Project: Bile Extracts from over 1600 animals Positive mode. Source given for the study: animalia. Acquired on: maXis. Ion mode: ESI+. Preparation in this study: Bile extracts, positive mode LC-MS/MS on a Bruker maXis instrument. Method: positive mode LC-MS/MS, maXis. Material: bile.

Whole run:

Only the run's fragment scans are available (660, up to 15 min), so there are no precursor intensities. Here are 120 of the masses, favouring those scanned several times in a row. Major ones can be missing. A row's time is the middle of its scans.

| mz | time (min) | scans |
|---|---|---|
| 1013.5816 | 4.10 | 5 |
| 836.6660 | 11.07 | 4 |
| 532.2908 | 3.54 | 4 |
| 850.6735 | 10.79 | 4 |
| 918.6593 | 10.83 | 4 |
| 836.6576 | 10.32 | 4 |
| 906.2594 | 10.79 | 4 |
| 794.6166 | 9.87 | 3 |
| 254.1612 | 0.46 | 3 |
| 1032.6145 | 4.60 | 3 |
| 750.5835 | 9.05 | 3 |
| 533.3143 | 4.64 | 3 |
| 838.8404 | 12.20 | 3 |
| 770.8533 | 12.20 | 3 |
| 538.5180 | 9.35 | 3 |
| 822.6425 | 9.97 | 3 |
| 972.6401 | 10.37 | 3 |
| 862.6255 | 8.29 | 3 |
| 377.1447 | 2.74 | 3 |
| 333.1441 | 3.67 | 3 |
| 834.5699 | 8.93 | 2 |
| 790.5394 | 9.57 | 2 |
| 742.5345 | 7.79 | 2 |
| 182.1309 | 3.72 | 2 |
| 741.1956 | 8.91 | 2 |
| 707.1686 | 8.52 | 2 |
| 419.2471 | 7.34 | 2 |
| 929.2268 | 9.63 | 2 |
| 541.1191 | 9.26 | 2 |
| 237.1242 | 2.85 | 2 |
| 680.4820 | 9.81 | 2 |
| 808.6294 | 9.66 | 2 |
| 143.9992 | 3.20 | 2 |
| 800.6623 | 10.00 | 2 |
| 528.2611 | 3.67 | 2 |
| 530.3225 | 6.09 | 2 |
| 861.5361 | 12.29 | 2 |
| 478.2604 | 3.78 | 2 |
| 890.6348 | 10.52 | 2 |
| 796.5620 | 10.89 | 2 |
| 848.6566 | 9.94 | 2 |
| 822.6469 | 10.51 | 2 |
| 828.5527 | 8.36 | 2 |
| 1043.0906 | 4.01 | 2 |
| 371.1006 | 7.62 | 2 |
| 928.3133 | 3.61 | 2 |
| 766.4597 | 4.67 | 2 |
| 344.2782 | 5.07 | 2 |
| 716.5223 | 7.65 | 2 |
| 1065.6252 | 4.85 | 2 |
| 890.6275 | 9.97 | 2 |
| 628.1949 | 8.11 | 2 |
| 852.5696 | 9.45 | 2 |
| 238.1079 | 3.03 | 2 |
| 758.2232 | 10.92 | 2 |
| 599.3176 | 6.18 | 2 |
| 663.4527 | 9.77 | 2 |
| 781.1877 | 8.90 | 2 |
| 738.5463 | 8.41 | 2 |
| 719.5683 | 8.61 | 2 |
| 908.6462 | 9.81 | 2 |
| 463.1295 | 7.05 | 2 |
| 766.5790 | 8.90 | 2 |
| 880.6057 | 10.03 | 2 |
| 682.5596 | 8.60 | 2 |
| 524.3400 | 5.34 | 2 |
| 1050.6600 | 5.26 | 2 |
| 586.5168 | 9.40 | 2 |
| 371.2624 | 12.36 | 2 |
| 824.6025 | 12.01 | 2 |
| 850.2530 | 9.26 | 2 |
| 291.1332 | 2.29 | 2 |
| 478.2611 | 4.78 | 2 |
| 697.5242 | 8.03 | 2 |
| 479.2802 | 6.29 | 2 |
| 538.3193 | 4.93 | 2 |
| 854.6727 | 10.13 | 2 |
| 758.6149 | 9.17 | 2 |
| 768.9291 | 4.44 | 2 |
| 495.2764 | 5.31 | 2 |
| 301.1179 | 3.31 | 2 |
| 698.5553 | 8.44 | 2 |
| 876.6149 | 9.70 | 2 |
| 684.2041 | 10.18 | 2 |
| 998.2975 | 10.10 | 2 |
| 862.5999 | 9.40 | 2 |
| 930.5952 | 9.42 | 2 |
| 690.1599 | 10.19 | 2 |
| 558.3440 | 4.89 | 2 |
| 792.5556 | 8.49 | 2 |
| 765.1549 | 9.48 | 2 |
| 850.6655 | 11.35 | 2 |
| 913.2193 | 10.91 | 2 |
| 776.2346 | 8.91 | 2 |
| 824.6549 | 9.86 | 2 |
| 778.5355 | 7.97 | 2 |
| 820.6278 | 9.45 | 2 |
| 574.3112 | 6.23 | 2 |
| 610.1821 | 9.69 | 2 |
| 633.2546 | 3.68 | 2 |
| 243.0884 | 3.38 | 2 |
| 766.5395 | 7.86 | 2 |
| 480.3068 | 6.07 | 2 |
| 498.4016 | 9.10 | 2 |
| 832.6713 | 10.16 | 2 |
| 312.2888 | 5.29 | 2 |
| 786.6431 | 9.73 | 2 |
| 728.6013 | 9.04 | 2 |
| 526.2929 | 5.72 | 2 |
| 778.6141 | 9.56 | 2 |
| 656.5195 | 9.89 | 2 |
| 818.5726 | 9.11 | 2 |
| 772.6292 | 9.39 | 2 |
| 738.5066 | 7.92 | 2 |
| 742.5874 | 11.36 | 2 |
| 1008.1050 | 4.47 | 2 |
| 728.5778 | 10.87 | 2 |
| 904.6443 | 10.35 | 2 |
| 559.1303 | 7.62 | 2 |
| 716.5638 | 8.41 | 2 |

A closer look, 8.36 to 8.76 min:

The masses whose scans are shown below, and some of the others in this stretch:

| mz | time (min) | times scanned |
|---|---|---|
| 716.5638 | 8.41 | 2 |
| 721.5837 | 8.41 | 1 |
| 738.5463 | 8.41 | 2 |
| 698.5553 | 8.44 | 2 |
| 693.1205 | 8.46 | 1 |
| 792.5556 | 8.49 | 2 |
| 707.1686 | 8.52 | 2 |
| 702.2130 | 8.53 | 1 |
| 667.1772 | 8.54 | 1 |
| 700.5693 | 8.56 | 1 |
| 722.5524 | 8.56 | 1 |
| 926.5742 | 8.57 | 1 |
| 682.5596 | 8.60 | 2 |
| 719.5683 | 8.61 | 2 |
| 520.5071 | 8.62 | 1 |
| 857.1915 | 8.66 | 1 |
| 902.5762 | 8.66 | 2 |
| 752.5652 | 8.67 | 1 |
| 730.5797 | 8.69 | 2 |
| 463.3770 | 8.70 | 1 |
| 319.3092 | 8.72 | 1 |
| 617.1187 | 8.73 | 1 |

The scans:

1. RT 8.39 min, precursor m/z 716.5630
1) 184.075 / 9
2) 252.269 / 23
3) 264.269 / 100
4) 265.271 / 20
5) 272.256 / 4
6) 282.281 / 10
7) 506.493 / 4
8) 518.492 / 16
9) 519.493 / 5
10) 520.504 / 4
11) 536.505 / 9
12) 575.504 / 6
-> Likely the lipid HexCer 34:1;O3 (C40H77NO9, [M+H]+).
Assigned peaks:
  m/z 252.269 C17H34N+
  m/z 264.269 C18H34N+
  m/z 282.281 C18H36NO+
  m/z 506.493 C33H64NO2+
  m/z 518.492 C34H64NO2+ loss of C6H14O7
  m/z 536.505 C34H66NO3+ loss of C6H12O6
  m/z 575.504 C37H67O4+

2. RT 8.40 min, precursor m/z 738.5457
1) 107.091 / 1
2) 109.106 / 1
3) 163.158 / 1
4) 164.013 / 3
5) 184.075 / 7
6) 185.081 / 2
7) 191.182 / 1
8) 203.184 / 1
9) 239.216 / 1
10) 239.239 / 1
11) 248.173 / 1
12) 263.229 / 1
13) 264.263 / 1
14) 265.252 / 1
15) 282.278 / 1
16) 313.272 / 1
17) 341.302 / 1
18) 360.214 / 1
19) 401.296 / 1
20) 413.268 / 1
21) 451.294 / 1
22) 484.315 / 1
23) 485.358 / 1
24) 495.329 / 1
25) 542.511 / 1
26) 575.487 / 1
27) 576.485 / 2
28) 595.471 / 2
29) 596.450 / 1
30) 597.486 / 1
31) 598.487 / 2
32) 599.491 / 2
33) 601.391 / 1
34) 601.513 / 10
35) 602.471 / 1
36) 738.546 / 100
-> Comes out with scan 1, and the two masses fit one molecule, C40H77NO9, as [M+H]+ there and [M+Na]+ here. Going by this scan only: Likely the lipid PC O-34:5 (C42H76NO7P, [M+H]+). This scan alone may not settle the call.
Assigned peaks:
  m/z 184.075 C12H10NO+
  m/z 265.252 C18H33O+
  m/z 282.278 C18H36NO+
  m/z 313.272 C19H37O3+
  m/z 360.214 C14H35NO7P+
  m/z 451.294 C26H44O4P+
  m/z 484.315 C26H47NO5P+
  m/z 485.358 C24H54O7P+
  m/z 542.511 C33H68NO4+ loss of C9H9O3P
  m/z 602.471 C37H65NO3P+ loss of C5H12O4
  m/z 738.546 C42H77NO7P+ precursor

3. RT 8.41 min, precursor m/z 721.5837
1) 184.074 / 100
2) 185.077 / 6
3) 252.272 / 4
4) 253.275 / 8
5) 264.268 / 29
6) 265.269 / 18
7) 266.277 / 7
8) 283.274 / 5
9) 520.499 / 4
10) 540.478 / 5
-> Tentatively the lipid PC O-31:1 (C39H78NO7P, [M+NH4]+). This scan alone may not settle the call.
Assigned peaks:
  m/z 264.268 C18H34N+
  m/z 283.274 C17H35N2O+
  m/z 540.478 C36H62NO2+

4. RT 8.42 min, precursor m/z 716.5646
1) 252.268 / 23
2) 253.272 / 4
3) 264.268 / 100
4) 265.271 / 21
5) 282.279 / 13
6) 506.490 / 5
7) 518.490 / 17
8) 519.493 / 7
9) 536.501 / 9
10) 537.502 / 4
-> Likely formula C40H77NO9 ([M+H]+, ion C40H78NO9+). Likely class: Sphingolipids.
Assigned peaks:
  m/z 252.268 C17H34N+
  m/z 264.268 C18H34N+
  m/z 282.279 C18H36NO+
  m/z 506.490 C33H64NO2+
  m/z 518.490 C34H64NO2+ loss of C6H14O7
  m/z 536.501 C34H66NO3+ loss of C6H12O6

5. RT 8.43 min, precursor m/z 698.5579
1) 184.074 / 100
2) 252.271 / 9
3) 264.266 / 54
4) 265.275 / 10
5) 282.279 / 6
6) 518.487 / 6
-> Comes out with scan 1, and the two masses fit one molecule, C40H77NO9, as [M+H]+ there and [M+H-H2O]+ here. Going by this scan only: Fragments are those of a hexosylceramide. Mass fits HexCer 18:1;O2/16:1, C40H75NO8, as [M+H]+.
Assigned peaks:
  m/z 282.279 C18H36NO+

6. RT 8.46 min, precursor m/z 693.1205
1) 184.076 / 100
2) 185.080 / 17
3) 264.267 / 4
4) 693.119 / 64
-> Likely inorganic or metal-containing ion. This scan alone may not settle the call.

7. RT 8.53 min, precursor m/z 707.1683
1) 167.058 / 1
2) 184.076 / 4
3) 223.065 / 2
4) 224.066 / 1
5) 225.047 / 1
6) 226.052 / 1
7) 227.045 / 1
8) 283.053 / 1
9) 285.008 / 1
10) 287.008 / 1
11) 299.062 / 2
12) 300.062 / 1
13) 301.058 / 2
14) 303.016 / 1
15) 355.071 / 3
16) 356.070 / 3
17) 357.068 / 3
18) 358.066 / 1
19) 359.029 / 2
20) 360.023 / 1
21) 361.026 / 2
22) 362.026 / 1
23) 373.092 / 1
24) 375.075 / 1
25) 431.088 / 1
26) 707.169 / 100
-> Likely siloxane background ion. This scan alone may not settle the call.

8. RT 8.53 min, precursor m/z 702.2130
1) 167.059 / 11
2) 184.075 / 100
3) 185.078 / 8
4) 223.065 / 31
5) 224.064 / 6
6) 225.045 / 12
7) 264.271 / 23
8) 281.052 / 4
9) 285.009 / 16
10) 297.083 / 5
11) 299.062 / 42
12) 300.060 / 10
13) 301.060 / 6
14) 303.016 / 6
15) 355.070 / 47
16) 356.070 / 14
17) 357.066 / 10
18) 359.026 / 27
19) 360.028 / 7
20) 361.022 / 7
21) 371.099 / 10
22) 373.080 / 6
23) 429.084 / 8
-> Likely siloxane background ion.

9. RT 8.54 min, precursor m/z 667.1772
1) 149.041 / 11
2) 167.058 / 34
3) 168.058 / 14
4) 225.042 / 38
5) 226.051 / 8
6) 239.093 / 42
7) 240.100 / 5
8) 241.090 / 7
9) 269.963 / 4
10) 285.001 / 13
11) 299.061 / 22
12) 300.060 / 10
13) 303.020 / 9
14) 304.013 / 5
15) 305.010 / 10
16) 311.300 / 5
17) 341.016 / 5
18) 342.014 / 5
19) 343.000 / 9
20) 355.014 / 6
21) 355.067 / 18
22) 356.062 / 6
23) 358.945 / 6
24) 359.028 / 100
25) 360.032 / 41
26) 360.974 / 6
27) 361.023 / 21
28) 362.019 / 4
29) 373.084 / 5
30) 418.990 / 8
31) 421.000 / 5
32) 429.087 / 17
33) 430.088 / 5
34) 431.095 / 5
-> Likely siloxane background ion.

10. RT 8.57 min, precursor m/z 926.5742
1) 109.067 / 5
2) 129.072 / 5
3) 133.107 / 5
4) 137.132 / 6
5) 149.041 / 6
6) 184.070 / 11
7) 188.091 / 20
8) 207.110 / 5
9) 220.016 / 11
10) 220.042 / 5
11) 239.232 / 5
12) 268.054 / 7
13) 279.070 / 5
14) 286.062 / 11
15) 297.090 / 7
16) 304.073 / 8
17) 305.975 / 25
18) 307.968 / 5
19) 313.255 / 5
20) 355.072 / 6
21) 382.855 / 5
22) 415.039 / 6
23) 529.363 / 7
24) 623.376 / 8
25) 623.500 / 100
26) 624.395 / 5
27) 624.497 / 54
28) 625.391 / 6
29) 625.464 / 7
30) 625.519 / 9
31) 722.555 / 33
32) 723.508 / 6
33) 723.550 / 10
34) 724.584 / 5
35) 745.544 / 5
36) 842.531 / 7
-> Best ion formula, uncertain: C49H85NO13P+. Likely class: Glycerophospholipids.
Assigned peaks:
  m/z 137.132 C10H17+
  m/z 188.091 C8H14NO4+
  m/z 220.016 C10H7NO3P+
  m/z 279.070 C10H15O9+
  m/z 286.062 C15H13NO3P+
  m/z 529.363 C29H54O6P+
  m/z 625.391 C34H57O10+
  m/z 625.464 C36H65O8+
  m/z 722.555 C42H76NO8+
  m/z 723.508 C41H71O10+
  m/z 842.531 C48H77NO9P+
Chance of each structure for C49H84NO13P [M+H]+:
  CCC=CCC=CCC=CCC=CCC=CCC=CCCC(=O)OC(COC(=O)CCCCCCCCCCCCCCC)COP(=O)(O)OCCNCC1(O)OCC(O)C(O)C1O (0.16)
  CCCCCC=CCC=CCC=CCC=CCCCC(=O)OC(COC(=O)CCCCCCCC=CCC=CCCCCC)COP(=O)(O)OCCNCC1(O)OCC(O)C(O)C1O (0.05)
  something else (0.79)

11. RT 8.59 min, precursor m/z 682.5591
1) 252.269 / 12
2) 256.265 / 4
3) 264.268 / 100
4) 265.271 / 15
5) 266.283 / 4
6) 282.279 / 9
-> Likely the lipid HexCer 34:1;O2 (C40H77NO8, [M+H-H2O]+).
Assigned peaks:
  m/z 252.269 C17H34N+
  m/z 256.265 C16H34NO+
  m/z 264.268 C18H34N+
  m/z 266.283 C18H36N+
  m/z 282.279 C18H36NO+

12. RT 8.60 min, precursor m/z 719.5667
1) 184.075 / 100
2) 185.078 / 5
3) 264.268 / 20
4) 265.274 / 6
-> Likely formula C39H79N2O7P ([M+H]+, ion C39H80N2O7P+). This scan alone may not settle the call.
Assigned peaks:
  m/z 184.075 C12H10NO+
  m/z 264.268 C18H34N+

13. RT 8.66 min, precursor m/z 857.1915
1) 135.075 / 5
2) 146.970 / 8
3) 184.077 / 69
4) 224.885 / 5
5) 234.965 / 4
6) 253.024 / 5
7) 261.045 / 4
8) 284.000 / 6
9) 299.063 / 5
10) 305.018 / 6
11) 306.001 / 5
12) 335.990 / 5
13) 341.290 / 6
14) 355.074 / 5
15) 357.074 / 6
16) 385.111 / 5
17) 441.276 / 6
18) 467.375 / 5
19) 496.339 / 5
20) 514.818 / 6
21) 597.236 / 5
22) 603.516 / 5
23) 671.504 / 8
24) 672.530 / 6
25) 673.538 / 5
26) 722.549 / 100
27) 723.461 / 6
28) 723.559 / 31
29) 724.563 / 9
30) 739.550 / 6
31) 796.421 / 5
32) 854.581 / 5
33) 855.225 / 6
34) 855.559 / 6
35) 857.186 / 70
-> Likely siloxane background ion. This scan alone may not settle the call.

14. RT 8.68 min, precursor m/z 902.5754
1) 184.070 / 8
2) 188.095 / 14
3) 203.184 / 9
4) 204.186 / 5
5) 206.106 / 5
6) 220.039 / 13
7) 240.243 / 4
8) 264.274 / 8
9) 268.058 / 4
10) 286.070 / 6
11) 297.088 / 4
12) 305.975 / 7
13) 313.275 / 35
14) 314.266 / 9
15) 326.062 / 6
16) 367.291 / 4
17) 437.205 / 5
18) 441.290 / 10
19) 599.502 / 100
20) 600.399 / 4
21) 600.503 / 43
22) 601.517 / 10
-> [M+H]+ of C47H84NO13P; a weak lead is CCCCCC=CCC=CCC=CCC=CCCCC(=O)OC(COC(=O)CCCCCCCCCCCCCCC)COP(=O)(O)OCCNCC1(O)OCC(O)C(O)C1O or something close to it. Likely class: Glycerophospholipids.
Assigned peaks:
  m/z 297.088 C14H18O5P+
  m/z 313.275 C19H37O3+
  m/z 599.502 C39H67O4+
  m/z 601.517 C39H69O4+

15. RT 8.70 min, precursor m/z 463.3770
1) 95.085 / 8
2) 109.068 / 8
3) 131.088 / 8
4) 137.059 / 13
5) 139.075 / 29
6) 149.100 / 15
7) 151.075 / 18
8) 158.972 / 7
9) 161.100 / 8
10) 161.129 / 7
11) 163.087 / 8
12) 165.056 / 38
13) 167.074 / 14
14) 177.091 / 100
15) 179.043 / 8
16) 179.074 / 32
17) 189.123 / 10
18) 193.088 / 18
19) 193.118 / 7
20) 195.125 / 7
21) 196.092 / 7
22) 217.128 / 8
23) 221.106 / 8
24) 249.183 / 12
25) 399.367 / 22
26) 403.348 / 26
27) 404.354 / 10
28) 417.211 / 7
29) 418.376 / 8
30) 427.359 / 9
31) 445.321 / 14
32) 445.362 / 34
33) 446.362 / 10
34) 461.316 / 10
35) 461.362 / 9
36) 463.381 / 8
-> Best ion formula, uncertain: C29H51O4+.
Assigned peaks:
  m/z 95.085 C7H11+
  m/z 137.059 C8H9O2+
  m/z 139.075 C8H11O2+
  m/z 151.075 C9H11O2+
  m/z 165.056 C9H9O3+
  m/z 177.091 C11H13O2+
  m/z 249.183 C16H25O2+
  m/z 427.359 C29H47O2+ loss of 2 H2O
  m/z 463.381 C29H51O4+ precursor
Chance of each structure for C29H50O4 [M+H]+:
  Alpha-Tocospiro A, CC(=O)C1(O)C(C)=C(C)C(=O)C12CCC(C)(CCCC(C)CCCC(C)CCCC(C)C)O2 (0.34)
  CC(=O)C12OC(C)(CCCC(C)CCCC(C)CCCC(C)C)CCC1(O)C(=O)C(C)=C2C (0.12)
  CC1=C(C)C(=O)C2(CCC(C)(CCCC(C)CCCC(C)CCCC(C)C)O2)C(C)(O)C1=O (0.04)
  something else (0.50)

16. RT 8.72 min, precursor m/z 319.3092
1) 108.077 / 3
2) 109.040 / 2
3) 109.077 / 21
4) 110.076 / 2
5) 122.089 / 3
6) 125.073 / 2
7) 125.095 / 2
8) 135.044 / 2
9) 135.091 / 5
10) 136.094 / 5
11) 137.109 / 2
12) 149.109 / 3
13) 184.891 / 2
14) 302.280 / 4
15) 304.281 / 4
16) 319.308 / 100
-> Best ion formula, uncertain: C21H39N2+. This scan alone may not settle the call.

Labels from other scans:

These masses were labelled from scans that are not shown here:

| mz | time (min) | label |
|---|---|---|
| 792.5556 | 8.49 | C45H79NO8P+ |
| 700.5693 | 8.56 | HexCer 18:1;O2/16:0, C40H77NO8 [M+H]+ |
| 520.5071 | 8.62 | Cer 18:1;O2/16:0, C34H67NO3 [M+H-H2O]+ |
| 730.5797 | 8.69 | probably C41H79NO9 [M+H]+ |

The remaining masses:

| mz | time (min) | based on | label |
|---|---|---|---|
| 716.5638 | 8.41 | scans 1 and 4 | likely HexCer 34:1;O3, C40H77NO9 [M+H]+ |
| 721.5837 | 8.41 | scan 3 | tentatively PC O-31:1, C39H78NO7P [M+NH4]+ |
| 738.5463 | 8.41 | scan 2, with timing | likely PC O-34:5, C42H76NO7P [M+H]+, though it may just be [M+Na]+ of the molecule that gives 716.5638 (likely HexCer 34:1;O3) |
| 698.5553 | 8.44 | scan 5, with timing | HexCer 18:1;O2/16:1, C40H75NO8 [M+H]+, though it may just be [M+H-H2O]+ of the molecule that gives 716.5638 (likely HexCer 34:1;O3) |
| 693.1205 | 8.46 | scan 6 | probably an inorganic or metal-containing ion |
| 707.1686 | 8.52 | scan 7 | probably a siloxane background ion |
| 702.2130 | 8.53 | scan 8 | probably a siloxane background ion |
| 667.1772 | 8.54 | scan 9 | probably a siloxane background ion |
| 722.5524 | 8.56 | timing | probably [M+Na]+ of the molecule that gives 700.5693 (HexCer 18:1;O2/16:0) |
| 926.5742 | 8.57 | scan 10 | tentatively C49H85NO13P+ |
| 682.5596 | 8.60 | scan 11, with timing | probably [M+H-H2O]+ of the molecule that gives 700.5693 (HexCer 18:1;O2/16:0) |
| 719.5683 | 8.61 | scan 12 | probably C39H79N2O7P [M+H]+ |
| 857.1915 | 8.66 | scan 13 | probably a siloxane background ion |
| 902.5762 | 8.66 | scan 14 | tentatively CCCCCC=CCC=CCC=CCC=CCCCC(=O)OC(COC(=O)CCCCCCCCCCCCCCC)COP(=O)(O)OCCNCC1(O)OCC(O)C(O)C1O or an isomer, C47H84NO13P [M+H]+ |
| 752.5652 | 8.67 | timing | probably [M+Na]+ of the molecule that gives 730.5797 (C41H79NO9) |
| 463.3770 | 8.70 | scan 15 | tentatively C29H51O4+ |
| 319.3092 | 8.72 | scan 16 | tentatively C21H39N2+ |
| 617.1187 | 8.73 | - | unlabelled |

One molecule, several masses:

- At 8.56 min, 3 masses probably come from one molecule, HexCer 18:1;O2/16:0 (C40H77NO8): 700.5693 [M+H]+, 722.5524 [M+Na]+ and 682.5596 [M+H-H2O]+.
- At 8.69 min, 2 masses probably come from one molecule, C41H79NO9: 730.5797 [M+H]+ and 752.5652 [M+Na]+.